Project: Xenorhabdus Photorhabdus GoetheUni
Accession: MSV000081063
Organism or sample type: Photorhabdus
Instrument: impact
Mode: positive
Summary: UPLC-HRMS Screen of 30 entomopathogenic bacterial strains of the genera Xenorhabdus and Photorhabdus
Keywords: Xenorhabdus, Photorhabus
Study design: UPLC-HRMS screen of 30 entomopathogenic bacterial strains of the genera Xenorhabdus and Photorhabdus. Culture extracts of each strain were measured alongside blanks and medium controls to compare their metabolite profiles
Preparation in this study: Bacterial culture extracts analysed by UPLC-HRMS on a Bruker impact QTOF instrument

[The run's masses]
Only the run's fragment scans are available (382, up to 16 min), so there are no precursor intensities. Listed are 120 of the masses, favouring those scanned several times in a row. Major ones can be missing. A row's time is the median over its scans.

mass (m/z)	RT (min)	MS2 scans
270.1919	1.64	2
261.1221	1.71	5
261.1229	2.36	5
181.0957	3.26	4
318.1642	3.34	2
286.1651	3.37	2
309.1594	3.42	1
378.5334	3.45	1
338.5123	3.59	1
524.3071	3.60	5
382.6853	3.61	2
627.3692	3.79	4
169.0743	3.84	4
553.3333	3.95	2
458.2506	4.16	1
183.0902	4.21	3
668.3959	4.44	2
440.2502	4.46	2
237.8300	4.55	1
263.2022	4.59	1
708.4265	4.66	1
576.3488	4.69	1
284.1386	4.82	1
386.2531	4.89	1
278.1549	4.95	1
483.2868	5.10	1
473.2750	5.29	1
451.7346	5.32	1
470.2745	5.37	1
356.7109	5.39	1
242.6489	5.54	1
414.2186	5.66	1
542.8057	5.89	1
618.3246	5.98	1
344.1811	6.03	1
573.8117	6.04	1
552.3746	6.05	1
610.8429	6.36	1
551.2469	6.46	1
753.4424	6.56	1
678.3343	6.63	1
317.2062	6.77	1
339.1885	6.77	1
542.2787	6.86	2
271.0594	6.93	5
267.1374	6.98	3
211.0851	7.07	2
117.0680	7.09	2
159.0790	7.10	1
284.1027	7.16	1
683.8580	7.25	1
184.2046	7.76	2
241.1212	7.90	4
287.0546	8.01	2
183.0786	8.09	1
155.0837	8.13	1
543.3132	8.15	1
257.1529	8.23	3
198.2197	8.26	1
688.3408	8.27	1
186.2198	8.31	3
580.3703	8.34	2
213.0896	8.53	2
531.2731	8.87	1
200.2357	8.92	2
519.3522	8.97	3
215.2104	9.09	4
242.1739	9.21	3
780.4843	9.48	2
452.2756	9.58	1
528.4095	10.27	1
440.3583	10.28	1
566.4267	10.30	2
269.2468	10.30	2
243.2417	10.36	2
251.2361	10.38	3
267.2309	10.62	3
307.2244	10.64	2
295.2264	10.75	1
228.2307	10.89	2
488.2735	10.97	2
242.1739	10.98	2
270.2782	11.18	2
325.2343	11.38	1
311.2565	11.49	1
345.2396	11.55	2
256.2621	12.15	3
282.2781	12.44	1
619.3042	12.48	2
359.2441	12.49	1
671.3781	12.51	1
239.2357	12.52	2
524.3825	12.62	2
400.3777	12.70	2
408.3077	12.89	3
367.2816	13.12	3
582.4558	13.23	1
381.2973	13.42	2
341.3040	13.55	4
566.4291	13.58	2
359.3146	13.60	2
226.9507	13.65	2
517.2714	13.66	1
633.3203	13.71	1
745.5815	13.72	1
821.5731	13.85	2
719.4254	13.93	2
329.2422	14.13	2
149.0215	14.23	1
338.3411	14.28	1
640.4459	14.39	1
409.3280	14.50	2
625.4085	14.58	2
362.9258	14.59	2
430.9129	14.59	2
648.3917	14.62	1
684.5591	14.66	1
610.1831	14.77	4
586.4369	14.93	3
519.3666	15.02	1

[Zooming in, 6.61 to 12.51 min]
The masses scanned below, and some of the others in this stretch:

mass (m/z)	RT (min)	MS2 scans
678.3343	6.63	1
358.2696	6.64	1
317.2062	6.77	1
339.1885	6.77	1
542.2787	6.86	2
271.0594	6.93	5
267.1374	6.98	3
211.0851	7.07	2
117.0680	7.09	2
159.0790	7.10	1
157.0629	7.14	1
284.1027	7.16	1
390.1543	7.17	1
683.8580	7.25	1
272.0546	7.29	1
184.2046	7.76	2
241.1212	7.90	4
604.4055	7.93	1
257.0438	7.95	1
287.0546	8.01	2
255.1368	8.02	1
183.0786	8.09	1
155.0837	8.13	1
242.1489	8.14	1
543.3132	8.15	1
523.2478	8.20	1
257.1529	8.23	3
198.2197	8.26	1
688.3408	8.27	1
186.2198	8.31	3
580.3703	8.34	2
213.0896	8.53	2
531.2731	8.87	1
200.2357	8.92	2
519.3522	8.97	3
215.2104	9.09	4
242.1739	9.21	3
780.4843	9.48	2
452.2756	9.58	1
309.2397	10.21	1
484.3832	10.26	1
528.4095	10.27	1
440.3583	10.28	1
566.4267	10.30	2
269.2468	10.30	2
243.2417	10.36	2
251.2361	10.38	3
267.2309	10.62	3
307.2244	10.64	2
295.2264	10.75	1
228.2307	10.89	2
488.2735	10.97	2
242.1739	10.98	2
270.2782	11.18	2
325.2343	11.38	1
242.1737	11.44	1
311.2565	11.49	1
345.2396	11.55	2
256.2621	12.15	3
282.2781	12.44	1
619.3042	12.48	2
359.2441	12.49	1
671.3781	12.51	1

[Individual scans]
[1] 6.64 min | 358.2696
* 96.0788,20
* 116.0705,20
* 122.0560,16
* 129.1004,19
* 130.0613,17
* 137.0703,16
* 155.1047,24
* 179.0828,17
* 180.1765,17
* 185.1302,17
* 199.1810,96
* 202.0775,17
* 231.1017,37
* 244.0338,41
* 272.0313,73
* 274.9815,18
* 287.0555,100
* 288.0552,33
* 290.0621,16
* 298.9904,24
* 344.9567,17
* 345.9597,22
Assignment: Best ion formula, uncertain: C18H36N3O4+. This scan alone may not settle the call. Some main peaks are unassigned, so the spectrum may be mixed.

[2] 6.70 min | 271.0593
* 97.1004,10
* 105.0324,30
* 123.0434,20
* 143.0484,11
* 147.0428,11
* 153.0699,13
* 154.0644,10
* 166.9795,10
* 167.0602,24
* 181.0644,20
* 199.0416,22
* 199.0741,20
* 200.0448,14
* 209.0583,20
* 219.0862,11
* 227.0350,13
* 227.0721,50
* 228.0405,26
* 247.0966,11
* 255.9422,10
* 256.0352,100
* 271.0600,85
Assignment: Ion formula C15H11O5+; adduct and structure open. Confidence 0.90.
Annotated peaks: m/z 105.0324 C7H5O+ | m/z 123.0434 C7H7O2+ | m/z 143.0484 C10H7O+ | m/z 147.0428 C9H7O2+ | m/z 153.0699 C12H9+ | m/z 181.0644 C13H9O+ (loss of C2H2O4) | m/z 199.0741 C13H11O2+ (loss of C2O3) | m/z 209.0583 C14H9O2+ (loss of CH2O3) | m/z 271.0600 C15H11O5+ (precursor)

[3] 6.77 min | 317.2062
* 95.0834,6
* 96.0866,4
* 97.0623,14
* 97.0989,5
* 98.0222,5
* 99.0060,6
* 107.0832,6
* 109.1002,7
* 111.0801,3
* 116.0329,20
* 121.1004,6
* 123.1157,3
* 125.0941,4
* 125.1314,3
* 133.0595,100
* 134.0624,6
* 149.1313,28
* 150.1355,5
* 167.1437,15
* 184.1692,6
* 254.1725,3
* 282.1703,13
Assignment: Best ion formula, uncertain: C15H29N2O5+. This scan alone may not settle the call. Confidence 0.88.
Annotated peaks: m/z 95.0834 C7H11+ | m/z 97.0623 C6H9O+ | m/z 97.0989 C7H13+ | m/z 98.0222 C4H4NO2+ | m/z 99.0060 C4H3O3+ | m/z 107.0832 C8H11+ | m/z 109.1002 C8H13+ | m/z 116.0329 C4H6NO3+ | m/z 121.1004 C9H13+ | m/z 133.0595 C4H9N2O3+ | m/z 149.1313 C11H17+ | m/z 184.1692 C11H22NO+ | m/z 282.1703 C15H24NO4+ (loss of H2O + NH3)

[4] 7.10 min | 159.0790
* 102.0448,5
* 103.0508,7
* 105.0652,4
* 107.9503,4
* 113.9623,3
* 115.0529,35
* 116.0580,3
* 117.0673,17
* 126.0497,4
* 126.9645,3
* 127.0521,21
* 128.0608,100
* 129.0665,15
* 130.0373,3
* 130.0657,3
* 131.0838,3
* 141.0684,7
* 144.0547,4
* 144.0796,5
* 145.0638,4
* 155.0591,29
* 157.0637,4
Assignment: Likely formula C11H10O ([M+H]+, ion C11H11O+). Confidence 0.86.
Candidates for C11H10O [M+H]+, with the chance of each: 2-methoxynaphthalene, COc1ccc2ccccc2c1 (47%) | 1-(7-bicyclo[4.2.0]octa-1,3,5-trienylidene)propan-2-one, CC(=O)C=C1Cc2ccccc21 (8%) | 1-methoxynaphthalene, COc1cccc2ccccc12 (4%) | none of these (41%)
Annotated peaks: m/z 115.0529 C9H7+ (loss of C2H4O) | m/z 117.0673 C9H9+ (loss of C2H2O) | m/z 127.0521 C10H7+ (loss of CH4O) | m/z 141.0684 C11H9+ (loss of H2O)

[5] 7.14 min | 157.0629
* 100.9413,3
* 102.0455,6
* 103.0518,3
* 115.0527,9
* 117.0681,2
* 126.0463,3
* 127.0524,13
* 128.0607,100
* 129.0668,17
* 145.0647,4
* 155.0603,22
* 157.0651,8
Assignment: Ion formula C11H9O+; adduct and structure open. Confidence 1.00.
Annotated peaks: m/z 115.0527 C9H7+ (loss of C2H2O) | m/z 127.0524 C10H7+ (loss of CH2O)

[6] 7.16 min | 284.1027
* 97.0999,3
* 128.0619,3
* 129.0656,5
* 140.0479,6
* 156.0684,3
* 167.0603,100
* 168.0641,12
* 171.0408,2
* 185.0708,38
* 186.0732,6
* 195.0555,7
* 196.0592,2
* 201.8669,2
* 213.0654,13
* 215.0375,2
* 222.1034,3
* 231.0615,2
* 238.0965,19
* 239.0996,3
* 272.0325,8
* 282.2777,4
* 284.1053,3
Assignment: Likely formula C15H13N3O3 ([M+H]+, ion C15H14N3O3+). Confidence 0.96.
Candidates for C15H13N3O3 [M+H]+, with the chance of each: 2-(9H-pyrido[3,4-b]indole-3-carbonylamino)propanoic acid, CC(NC(=O)c1cc2c(cn1)[nH]c1ccccc12)C(=O)O (51%) | CC(NC(=O)c1nccc2c1[nH]c1ccccc12)C(=O)O (in silico) (8%) | none of these (41%)
Annotated peaks: m/z 129.0656 C5H9N2O2+ | m/z 140.0479 C10H6N+ | m/z 167.0603 C11H7N2+ | m/z 185.0708 C11H9N2O+ (loss of C4H5NO2) | m/z 195.0555 C12H7N2O+ (loss of C3H7NO2) | m/z 213.0654 C12H9N2O2+ (loss of C3H5NO) | m/z 238.0965 C14H12N3O+ (loss of CH2O2)

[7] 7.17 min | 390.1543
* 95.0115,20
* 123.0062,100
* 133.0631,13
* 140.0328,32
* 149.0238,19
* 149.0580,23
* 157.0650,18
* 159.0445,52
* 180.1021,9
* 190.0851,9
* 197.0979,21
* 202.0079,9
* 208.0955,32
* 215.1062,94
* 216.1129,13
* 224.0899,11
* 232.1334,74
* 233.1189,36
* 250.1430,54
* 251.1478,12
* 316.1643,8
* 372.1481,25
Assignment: Likely formula C20H23NO7 ([M+H]+, ion C20H24NO7+). Confidence 0.96.
Candidates for C20H23NO7 [M+H]+, with the chance of each: AI-77-F, CC(C)CC(NC(=O)C(O)C1C=CC(=O)O1)C1Cc2cccc(O)c2C(=O)O1 (24%) | CC(C)CC(NC(=O)C=C1C=CC(=O)O1)C(O)Cc1cccc(O)c1C(=O)O (in silico) (3%) | none of these (73%)
Annotated peaks: m/z 95.0115 C5H3O2+ | m/z 133.0631 C9H9O+ | m/z 140.0328 C6H6NO3+ | m/z 149.0580 C9H9O2+ | m/z 157.0650 C11H9O+ | m/z 180.1021 C10H14NO2+ | m/z 190.0851 C11H12NO2+ | m/z 197.0979 C7H17O6+ | m/z 208.0955 C11H14NO3+ | m/z 215.1062 C14H15O2+ | m/z 224.0899 C11H14NO4+ | m/z 232.1334 C14H18NO2+ | m/z 250.1430 C14H20NO3+

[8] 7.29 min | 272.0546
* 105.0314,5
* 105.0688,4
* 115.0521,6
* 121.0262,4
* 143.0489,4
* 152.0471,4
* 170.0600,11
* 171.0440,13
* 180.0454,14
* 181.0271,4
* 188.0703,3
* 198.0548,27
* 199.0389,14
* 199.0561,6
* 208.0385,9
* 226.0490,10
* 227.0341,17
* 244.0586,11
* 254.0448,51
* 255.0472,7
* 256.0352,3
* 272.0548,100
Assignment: Likely formula C14H9NO5 ([M+H]+, ion C14H10NO5+). Confidence 0.99.
Annotated peaks: m/z 105.0314 C7H5O+ | m/z 115.0521 C9H7+ | m/z 121.0262 C7H5O2+ | m/z 143.0489 C10H7O+ | m/z 152.0471 C11H6N+ | m/z 170.0600 C11H8NO+ | m/z 171.0440 C11H7O2+ | m/z 188.0703 C11H10NO2+ (loss of C3O3) | m/z 198.0548 C12H8NO2+ (loss of C2H2O3) | m/z 199.0389 C12H7O3+ (loss of C2H3NO2) | m/z 226.0490 C13H8NO3+ (loss of CH2O2) | m/z 227.0341 C13H7O4+ (loss of CH3NO) | m/z 244.0586 C13H10NO4+ (loss of CO) | m/z 254.0448 C14H8NO4+ (loss of H2O) | m/z 272.0548 C14H10NO5+ (precursor)

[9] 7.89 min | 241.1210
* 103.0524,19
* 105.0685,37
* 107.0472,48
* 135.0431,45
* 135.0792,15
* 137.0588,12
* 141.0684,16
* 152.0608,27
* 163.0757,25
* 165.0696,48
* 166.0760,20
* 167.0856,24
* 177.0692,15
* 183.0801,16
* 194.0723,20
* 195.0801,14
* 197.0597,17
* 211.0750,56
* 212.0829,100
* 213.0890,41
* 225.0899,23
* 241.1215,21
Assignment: Precursor ion composition C16H17O2+; no structure assigned.
Annotated peaks: m/z 103.0524 C8H7+ | m/z 105.0685 C8H9+ | m/z 107.0472 C7H7O+ | m/z 135.0431 C8H7O2+ | m/z 135.0792 C9H11O+ | m/z 137.0588 C8H9O2+ | m/z 141.0684 C11H9+ | m/z 165.0696 C13H9+ (loss of C3H8O2) | m/z 167.0856 C13H11+ (loss of C3H6O2) | m/z 177.0692 C14H9+ | m/z 183.0801 C13H11O+ (loss of C3H6O) | m/z 195.0801 C14H11O+ (loss of C2H6O) | m/z 197.0597 C13H9O2+ (loss of C3H8) | m/z 211.0750 C14H11O2+ (loss of C2H6) | m/z 225.0899 C15H13O2+ (loss of CH4) | m/z 241.1215 C16H17O2+ (precursor)

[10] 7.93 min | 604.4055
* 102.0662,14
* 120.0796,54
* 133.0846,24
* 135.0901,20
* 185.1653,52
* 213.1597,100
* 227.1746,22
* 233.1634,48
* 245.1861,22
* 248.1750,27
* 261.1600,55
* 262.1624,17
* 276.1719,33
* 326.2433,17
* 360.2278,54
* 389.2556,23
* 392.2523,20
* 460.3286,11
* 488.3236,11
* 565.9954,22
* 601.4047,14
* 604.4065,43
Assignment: Likely formula C32H53N5O6 ([M+H]+, ion C32H54N5O6+). Confidence 0.94.
Annotated peaks: m/z 102.0662 C3H8N3O+ | m/z 120.0796 C8H10N+ | m/z 135.0901 C8H11N2+ | m/z 227.1746 C12H23N2O2+ | m/z 233.1634 C14H21N2O+ | m/z 248.1750 C14H22N3O+ | m/z 276.1719 C20H22N+ | m/z 360.2278 C20H30N3O3+ | m/z 392.2523 C21H34N3O4+ | m/z 604.4065 C32H54N5O6+ (precursor)

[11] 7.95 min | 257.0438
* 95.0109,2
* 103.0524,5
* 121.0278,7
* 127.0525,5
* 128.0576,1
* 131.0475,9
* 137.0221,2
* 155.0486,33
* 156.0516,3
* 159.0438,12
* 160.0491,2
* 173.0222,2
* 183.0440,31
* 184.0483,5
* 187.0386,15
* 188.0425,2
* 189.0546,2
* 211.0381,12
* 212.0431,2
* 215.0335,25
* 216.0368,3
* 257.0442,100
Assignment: Level 3: related to the [M+H]+ ion of Emodin, Cc1cc(O)c2c(c1)C(=O)c1cc(O)cc(O)c1C2=O, with -CH2 (-14.0157 Da). That gives C14H8O5 ([M+H]+). Most simply one CH2 fewer (demethylated form or lower homolog), position undetermined. The scaffold is a hypothesis.
Annotated peaks: m/z 121.0278 C7H5O2+ | m/z 127.0525 C10H7+ | m/z 137.0221 C7H5O3+ | m/z 155.0486 C11H7O+ | m/z 159.0438 C10H7O2+ (loss of C4H2O3) | m/z 183.0440 C12H7O2+ (loss of C2H2O3) | m/z 187.0386 C11H7O3+ (loss of C3H2O2) | m/z 211.0381 C13H7O3+ (loss of CH2O2) | m/z 215.0335 C12H7O4+ (loss of C2H2O) | m/z 257.0442 C14H9O5+ (precursor)

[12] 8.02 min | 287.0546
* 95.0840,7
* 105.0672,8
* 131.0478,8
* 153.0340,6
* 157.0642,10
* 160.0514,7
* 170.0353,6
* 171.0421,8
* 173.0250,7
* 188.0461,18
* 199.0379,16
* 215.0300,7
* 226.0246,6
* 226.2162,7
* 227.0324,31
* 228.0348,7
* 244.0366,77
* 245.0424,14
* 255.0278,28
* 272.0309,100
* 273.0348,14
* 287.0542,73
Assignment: The ion is best explained as C15H11O6+.
Annotated peaks: m/z 131.0478 C9H7O+ | m/z 157.0642 C11H9O+ | m/z 171.0421 C11H7O2+ | m/z 199.0379 C12H7O3+ (loss of C3H4O3) | m/z 215.0300 C12H7O4+ (loss of C3H4O2) | m/z 227.0324 C13H7O4+ (loss of C2H4O2) | m/z 287.0542 C15H11O6+ (precursor)

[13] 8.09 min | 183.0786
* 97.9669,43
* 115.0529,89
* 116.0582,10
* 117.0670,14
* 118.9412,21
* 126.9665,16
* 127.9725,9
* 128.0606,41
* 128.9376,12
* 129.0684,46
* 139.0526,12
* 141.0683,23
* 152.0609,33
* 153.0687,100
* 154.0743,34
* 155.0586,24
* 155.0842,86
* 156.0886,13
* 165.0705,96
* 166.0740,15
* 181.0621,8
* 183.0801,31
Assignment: Ion formula C13H11O+; adduct and structure open. Confidence 0.99.
Annotated peaks: m/z 115.0529 C9H7+ (loss of C4H4O) | m/z 117.0670 C9H9+ (loss of C4H2O) | m/z 129.0684 C10H9+ (loss of C3H2O) | m/z 139.0526 C11H7+ (loss of C2H4O) | m/z 141.0683 C11H9+ (loss of C2H2O) | m/z 153.0687 C12H9+ (loss of CH2O) | m/z 155.0842 C12H11+ (loss of CO) | m/z 183.0801 C13H11O+ (precursor)

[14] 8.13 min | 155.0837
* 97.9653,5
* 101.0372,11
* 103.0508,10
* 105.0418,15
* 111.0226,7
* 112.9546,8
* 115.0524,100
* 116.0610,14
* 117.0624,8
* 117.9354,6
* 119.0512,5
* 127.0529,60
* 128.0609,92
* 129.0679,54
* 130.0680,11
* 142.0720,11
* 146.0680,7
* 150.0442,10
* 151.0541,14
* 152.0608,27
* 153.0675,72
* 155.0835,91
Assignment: Ion formula C12H11+; adduct and structure open. Confidence 1.00.
Annotated peaks: m/z 101.0372 C8H5+ (loss of C4H6) | m/z 115.0524 C9H7+ (loss of C3H4) | m/z 127.0529 C10H7+ (loss of C2H4) | m/z 129.0679 C10H9+ (loss of C2H2) | m/z 155.0835 C12H11+ (precursor)

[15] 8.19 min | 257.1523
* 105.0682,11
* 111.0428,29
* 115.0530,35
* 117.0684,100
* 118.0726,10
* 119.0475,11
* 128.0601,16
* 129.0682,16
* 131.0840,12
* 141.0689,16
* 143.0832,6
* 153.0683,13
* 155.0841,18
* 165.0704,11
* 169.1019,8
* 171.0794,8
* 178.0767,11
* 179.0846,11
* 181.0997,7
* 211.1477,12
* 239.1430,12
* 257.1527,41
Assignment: Best ion formula, uncertain: C17H21O2+. Another ion of the same compound would help confirm this. Confidence 0.73.
Annotated peaks: m/z 105.0682 C8H9+ | m/z 111.0428 C6H7O2+ | m/z 115.0530 C9H7+ | m/z 117.0684 C9H9+ | m/z 119.0475 C8H7O+ | m/z 129.0682 C10H9+ | m/z 131.0840 C10H11+ | m/z 141.0689 C11H9+ | m/z 143.0832 C11H11+ | m/z 153.0683 C12H9+ | m/z 155.0841 C12H11+ | m/z 171.0794 C12H11O+ (loss of C5H10O) | m/z 179.0846 C14H11+ | m/z 181.0997 C14H13+ (loss of C3H8O2) | m/z 211.1477 C16H19+ (loss of CH2O2) | m/z 239.1430 C17H19O+ (loss of H2O) | m/z 257.1527 C17H21O2+ (precursor)

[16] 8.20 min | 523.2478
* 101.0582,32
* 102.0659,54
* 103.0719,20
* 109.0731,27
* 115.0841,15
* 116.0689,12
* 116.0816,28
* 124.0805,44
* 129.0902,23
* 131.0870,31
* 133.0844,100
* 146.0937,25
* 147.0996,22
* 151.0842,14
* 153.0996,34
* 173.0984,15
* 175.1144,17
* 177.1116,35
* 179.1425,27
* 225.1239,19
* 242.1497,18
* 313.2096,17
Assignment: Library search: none. Formula: undetermined. Fragments with one fitting formula: 116.0689 C5H10NO2+, 115.0841 C5H11N2O+.

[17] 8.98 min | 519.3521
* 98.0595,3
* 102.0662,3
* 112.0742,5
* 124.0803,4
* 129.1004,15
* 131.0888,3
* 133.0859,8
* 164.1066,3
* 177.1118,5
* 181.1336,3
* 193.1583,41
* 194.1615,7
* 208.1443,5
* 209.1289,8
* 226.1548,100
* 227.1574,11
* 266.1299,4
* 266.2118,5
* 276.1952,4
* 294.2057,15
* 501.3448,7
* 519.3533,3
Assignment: Likely formula C28H46N4O5 ([M+H]+, ion C28H47N4O5+). Confidence 0.99. Class: Carboxylic acids and derivatives.
Candidates, with the chance of each: CC(C)CCCCCC=CC=CC(=O)NC(C(=O)NC1CCCCNC(=O)C=CC(C)NC1=O)C(C)O as [M+H]+ (43%) | CC(C)CCCCCC=CC=CC(=O)NC(C(=O)NC1CC(O)CCNC(=O)CCC(C)NC1=O)C(C)O as [M+H-H2O]+ (6%) | none of these (51%)
Annotated peaks: m/z 112.0742 C6H10NO+ | m/z 129.1004 C6H13N2O+ | m/z 193.1583 C13H21O+ | m/z 266.2118 C16H28NO2+ | m/z 294.2057 C17H28NO3+ | m/z 519.3533 C28H47N4O5+ (precursor)

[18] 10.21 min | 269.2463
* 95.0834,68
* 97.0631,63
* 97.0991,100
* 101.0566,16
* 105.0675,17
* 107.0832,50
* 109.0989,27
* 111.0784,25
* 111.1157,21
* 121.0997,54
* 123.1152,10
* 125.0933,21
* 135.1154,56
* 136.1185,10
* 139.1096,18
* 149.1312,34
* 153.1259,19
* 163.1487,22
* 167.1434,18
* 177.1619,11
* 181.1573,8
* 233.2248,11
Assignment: Ion formula C17H33O2+; adduct and structure open. Confidence 1.00.
Annotated peaks: m/z 95.0834 C7H11+ | m/z 97.0631 C6H9O+ | m/z 97.0991 C7H13+ | m/z 105.0675 C8H9+ | m/z 107.0832 C8H11+ | m/z 109.0989 C8H13+ | m/z 111.0784 C7H11O+ | m/z 111.1157 C8H15+ | m/z 121.0997 C9H13+ | m/z 123.1152 C9H15+ | m/z 125.0933 C8H13O+ | m/z 135.1154 C10H15+ | m/z 139.1096 C9H15O+ | m/z 153.1259 C10H17O+ | m/z 181.1573 C12H21O+ (loss of C5H12O) | m/z 233.2248 C17H29+ (loss of 2 H2O)

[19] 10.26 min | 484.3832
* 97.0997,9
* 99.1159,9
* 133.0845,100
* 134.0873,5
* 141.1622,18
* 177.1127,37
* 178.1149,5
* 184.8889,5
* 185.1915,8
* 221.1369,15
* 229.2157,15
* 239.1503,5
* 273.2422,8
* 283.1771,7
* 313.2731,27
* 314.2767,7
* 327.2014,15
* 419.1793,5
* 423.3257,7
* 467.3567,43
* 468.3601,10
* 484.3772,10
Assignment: Ion formula C24H54NO8+; adduct and structure open. Confidence 1.00. Class: Organooxygen compounds.
Annotated peaks: m/z 97.0997 C7H13+ | m/z 99.1159 C7H15+ | m/z 133.0845 C6H13O3+ | m/z 141.1622 C10H21+ | m/z 221.1369 C10H21O5+ | m/z 229.2157 C14H29O2+ | m/z 327.2014 C14H31O8+ | m/z 423.3257 C22H47O7+ (loss of C2H7NO) | m/z 467.3567 C24H51O8+ (loss of NH3) | m/z 484.3772 C24H54NO8+ (precursor)

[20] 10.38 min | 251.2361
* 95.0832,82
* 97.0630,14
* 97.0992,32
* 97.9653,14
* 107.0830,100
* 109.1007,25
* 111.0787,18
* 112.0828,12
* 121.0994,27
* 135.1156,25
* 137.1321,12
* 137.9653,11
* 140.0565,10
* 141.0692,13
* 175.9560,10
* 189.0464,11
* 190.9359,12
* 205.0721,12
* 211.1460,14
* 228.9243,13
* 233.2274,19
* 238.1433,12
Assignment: Ion formula C17H31O+; adduct and structure open. Confidence 0.99.
Annotated peaks: m/z 95.0832 C7H11+ | m/z 97.0630 C6H9O+ | m/z 97.0992 C7H13+ | m/z 107.0830 C8H11+ | m/z 109.1007 C8H13+ | m/z 111.0787 C7H11O+ | m/z 121.0994 C9H13+ | m/z 135.1156 C10H15+ | m/z 137.1321 C10H17+

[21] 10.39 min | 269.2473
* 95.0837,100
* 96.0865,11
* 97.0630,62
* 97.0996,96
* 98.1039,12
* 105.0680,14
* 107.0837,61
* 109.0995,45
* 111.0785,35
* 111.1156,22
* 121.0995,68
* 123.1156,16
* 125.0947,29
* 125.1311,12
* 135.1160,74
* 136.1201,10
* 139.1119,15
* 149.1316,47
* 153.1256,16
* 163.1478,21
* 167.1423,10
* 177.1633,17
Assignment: Ion formula C17H33O2+; adduct and structure open. Confidence 1.00.
Annotated peaks: m/z 95.0837 C7H11+ | m/z 97.0630 C6H9O+ | m/z 97.0996 C7H13+ | m/z 105.0680 C8H9+ | m/z 107.0837 C8H11+ | m/z 109.0995 C8H13+ | m/z 111.0785 C7H11O+ | m/z 111.1156 C8H15+ | m/z 121.0995 C9H13+ | m/z 123.1156 C9H15+ | m/z 125.0947 C8H13O+ | m/z 125.1311 C9H17+ | m/z 135.1160 C10H15+ | m/z 139.1119 C9H15O+ | m/z 153.1256 C10H17O+ | m/z 167.1423 C11H19O+

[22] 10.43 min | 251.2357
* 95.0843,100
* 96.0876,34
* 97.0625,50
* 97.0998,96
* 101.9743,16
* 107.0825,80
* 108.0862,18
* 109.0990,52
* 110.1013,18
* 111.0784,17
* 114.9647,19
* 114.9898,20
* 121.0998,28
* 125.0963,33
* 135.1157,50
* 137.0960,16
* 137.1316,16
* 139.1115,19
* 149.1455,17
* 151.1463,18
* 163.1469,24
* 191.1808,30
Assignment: Ion formula C17H31O+; adduct and structure open. Confidence 0.92.
Annotated peaks: m/z 95.0843 C7H11+ | m/z 97.0625 C6H9O+ | m/z 97.0998 C7H13+ | m/z 109.0990 C8H13+ | m/z 111.0784 C7H11O+ | m/z 121.0998 C9H13+ | m/z 125.0963 C8H13O+ | m/z 135.1157 C10H15+ | m/z 137.0960 C9H13O+ | m/z 137.1316 C10H17+ | m/z 139.1115 C9H15O+ | m/z 151.1463 C11H19+ | m/z 163.1469 C12H19+ (loss of C5H12O)

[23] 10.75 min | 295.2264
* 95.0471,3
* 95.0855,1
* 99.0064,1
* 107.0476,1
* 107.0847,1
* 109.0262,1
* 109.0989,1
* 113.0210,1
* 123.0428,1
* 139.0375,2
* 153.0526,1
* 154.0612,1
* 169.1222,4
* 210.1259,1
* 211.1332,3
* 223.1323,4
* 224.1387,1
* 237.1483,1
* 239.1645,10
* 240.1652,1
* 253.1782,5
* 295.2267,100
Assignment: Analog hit: Photopyrone E | CCCCCCCCCCc1c(O)cc(CC(C)C)oc1=O | [M+H]+ | delta -14.0157 | -CH2. So [M+H]+ of C18H30O3. Reads as one CH2 fewer (demethylated form or lower homolog). Treat the relationship as a lead only.
Annotated peaks: m/z 95.0471 C6H7O+ | m/z 95.0855 C7H11+ | m/z 99.0064 C4H3O3+ | m/z 109.0262 C6H5O2+ | m/z 109.0989 C8H13+ | m/z 113.0210 C5H5O3+ | m/z 139.0375 C7H7O3+ | m/z 153.0526 C8H9O3+ | m/z 169.1222 C10H17O2+ | m/z 211.1332 C12H19O3+ (loss of C6H12) | m/z 223.1323 C13H19O3+ (loss of C5H12) | m/z 237.1483 C14H21O3+ (loss of C4H10) | m/z 239.1645 C14H23O3+ (loss of C4H8) | m/z 253.1782 C15H25O3+ (loss of C3H6) | m/z 295.2267 C18H31O3+ (precursor)

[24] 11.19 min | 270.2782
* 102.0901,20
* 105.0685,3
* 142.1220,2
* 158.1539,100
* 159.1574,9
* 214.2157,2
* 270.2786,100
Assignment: Likely formula C17H35NO ([M+H]+, ion C17H36NO+). Confidence 0.97.
Candidates for C17H35NO [M+H]+, with the chance of each: N-octylnonanamide, CCCCCCCCNC(=O)CCCCCCCC (14%) | N-(2-ethylhexyl)-3,5,5-trimethylhexanamide, CCCCC(CC)CNC(=O)CC(C)CC(C)(C)C (9%) | 7-methyl-N-octyloctanamide, CCCCCCCCNC(=O)CCCCCC(C)C (6%) | none of these (71%)
Annotated peaks: m/z 102.0901 C5H12NO+ | m/z 158.1539 C9H20NO+ | m/z 270.2786 C17H36NO+ (precursor)

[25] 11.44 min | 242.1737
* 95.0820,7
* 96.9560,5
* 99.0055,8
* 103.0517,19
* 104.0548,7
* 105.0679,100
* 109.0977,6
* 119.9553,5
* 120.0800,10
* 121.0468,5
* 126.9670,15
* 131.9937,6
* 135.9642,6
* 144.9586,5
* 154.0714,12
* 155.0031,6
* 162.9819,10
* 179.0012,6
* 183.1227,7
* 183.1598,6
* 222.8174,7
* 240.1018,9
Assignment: Best ion formula, uncertain: C13H24NO3+. Confidence 0.59.
Annotated peaks: m/z 99.0055 C4H3O3+ | m/z 103.0517 C8H7+ | m/z 105.0679 C8H9+ | m/z 120.0800 C8H10N+

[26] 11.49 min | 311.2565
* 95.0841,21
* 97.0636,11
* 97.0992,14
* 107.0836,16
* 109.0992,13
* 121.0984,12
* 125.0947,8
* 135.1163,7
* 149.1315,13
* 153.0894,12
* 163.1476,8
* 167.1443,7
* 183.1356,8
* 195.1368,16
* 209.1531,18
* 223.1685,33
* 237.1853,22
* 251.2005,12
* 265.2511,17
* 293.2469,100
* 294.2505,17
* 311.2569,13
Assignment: Ion formula C19H35O3+; adduct and structure open. Confidence 1.00.
Annotated peaks: m/z 95.0841 C7H11+ | m/z 97.0636 C6H9O+ | m/z 97.0992 C7H13+ | m/z 107.0836 C8H11+ | m/z 109.0992 C8H13+ | m/z 121.0984 C9H13+ | m/z 125.0947 C8H13O+ | m/z 135.1163 C10H15+ | m/z 149.1315 C11H17+ | m/z 153.0894 C9H13O2+ | m/z 163.1476 C12H19+ | m/z 183.1356 C11H19O2+ | m/z 195.1368 C12H19O2+ | m/z 209.1531 C13H21O2+ | m/z 223.1685 C14H23O2+ (loss of C5H12O) | m/z 237.1853 C15H25O2+ (loss of C4H10O) | m/z 251.2005 C16H27O2+ (loss of C3H8O) | m/z 265.2511 C18H33O+ (loss of CH2O2) | m/z 293.2469 C19H33O2+ (loss of H2O) | m/z 311.2569 C19H35O3+ (precursor)

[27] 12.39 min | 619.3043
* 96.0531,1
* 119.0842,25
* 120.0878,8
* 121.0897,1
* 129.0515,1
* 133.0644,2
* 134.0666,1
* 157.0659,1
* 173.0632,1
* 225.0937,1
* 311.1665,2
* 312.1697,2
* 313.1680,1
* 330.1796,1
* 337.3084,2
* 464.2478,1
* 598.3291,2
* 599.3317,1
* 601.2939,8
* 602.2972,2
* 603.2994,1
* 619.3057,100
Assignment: C33H40FN6O5+ fits the precursor's mass; [M+H]+ of C33H39FN6O5. Structure not assigned.
Annotated peaks: m/z 601.2939 C33H38FN6O4+ (loss of H2O)

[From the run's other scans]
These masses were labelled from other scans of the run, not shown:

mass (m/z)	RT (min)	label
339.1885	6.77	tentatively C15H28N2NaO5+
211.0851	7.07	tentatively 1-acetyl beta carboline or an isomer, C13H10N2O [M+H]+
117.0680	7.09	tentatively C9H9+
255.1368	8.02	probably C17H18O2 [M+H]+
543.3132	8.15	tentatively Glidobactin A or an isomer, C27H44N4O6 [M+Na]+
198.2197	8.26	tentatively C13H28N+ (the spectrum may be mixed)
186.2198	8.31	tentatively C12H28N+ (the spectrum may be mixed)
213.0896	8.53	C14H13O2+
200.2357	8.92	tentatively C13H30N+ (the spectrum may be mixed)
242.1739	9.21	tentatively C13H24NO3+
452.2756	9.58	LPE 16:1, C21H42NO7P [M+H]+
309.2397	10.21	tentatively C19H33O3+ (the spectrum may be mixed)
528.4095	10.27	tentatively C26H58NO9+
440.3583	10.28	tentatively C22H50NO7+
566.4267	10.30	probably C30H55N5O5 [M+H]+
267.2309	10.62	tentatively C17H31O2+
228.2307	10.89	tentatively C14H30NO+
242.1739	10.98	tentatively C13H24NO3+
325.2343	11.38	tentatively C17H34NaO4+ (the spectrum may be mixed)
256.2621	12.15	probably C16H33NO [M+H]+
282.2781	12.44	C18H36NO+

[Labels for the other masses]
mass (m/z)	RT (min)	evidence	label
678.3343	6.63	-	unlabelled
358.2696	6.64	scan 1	tentatively C18H36N3O4+ (the spectrum may be mixed)
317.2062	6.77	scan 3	tentatively C15H29N2O5+
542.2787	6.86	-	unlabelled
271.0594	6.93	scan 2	C15H11O5+
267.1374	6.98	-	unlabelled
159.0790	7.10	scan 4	probably C11H10O [M+H]+
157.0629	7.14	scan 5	C11H9O+
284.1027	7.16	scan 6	probably C15H13N3O3 [M+H]+
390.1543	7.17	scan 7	probably C20H23NO7 [M+H]+
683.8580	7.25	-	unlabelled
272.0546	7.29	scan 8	probably C14H9NO5 [M+H]+
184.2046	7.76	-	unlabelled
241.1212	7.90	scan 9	C16H17O2+
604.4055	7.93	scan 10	probably C32H53N5O6 [M+H]+
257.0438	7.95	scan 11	probably C14H8O5 [M+H]+
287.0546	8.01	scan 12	C15H11O6+
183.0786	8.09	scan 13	C13H11O+
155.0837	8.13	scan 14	C12H11+
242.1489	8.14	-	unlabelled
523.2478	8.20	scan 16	unlabelled
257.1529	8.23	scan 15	tentatively C17H21O2+
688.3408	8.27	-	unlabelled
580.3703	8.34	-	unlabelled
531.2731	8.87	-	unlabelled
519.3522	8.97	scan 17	probably C28H46N4O5 [M+H]+
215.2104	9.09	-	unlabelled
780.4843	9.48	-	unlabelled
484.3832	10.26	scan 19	C24H54NO8+
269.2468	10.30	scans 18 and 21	C17H33O2+
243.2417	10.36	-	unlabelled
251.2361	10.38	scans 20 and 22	C17H31O+
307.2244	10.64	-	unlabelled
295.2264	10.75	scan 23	probably C18H30O3 [M+H]+
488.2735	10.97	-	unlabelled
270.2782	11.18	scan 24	probably C17H35NO [M+H]+
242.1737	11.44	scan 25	tentatively C13H24NO3+
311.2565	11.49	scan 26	C19H35O3+
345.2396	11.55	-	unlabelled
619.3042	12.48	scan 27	probably C33H39FN6O5 [M+H]+
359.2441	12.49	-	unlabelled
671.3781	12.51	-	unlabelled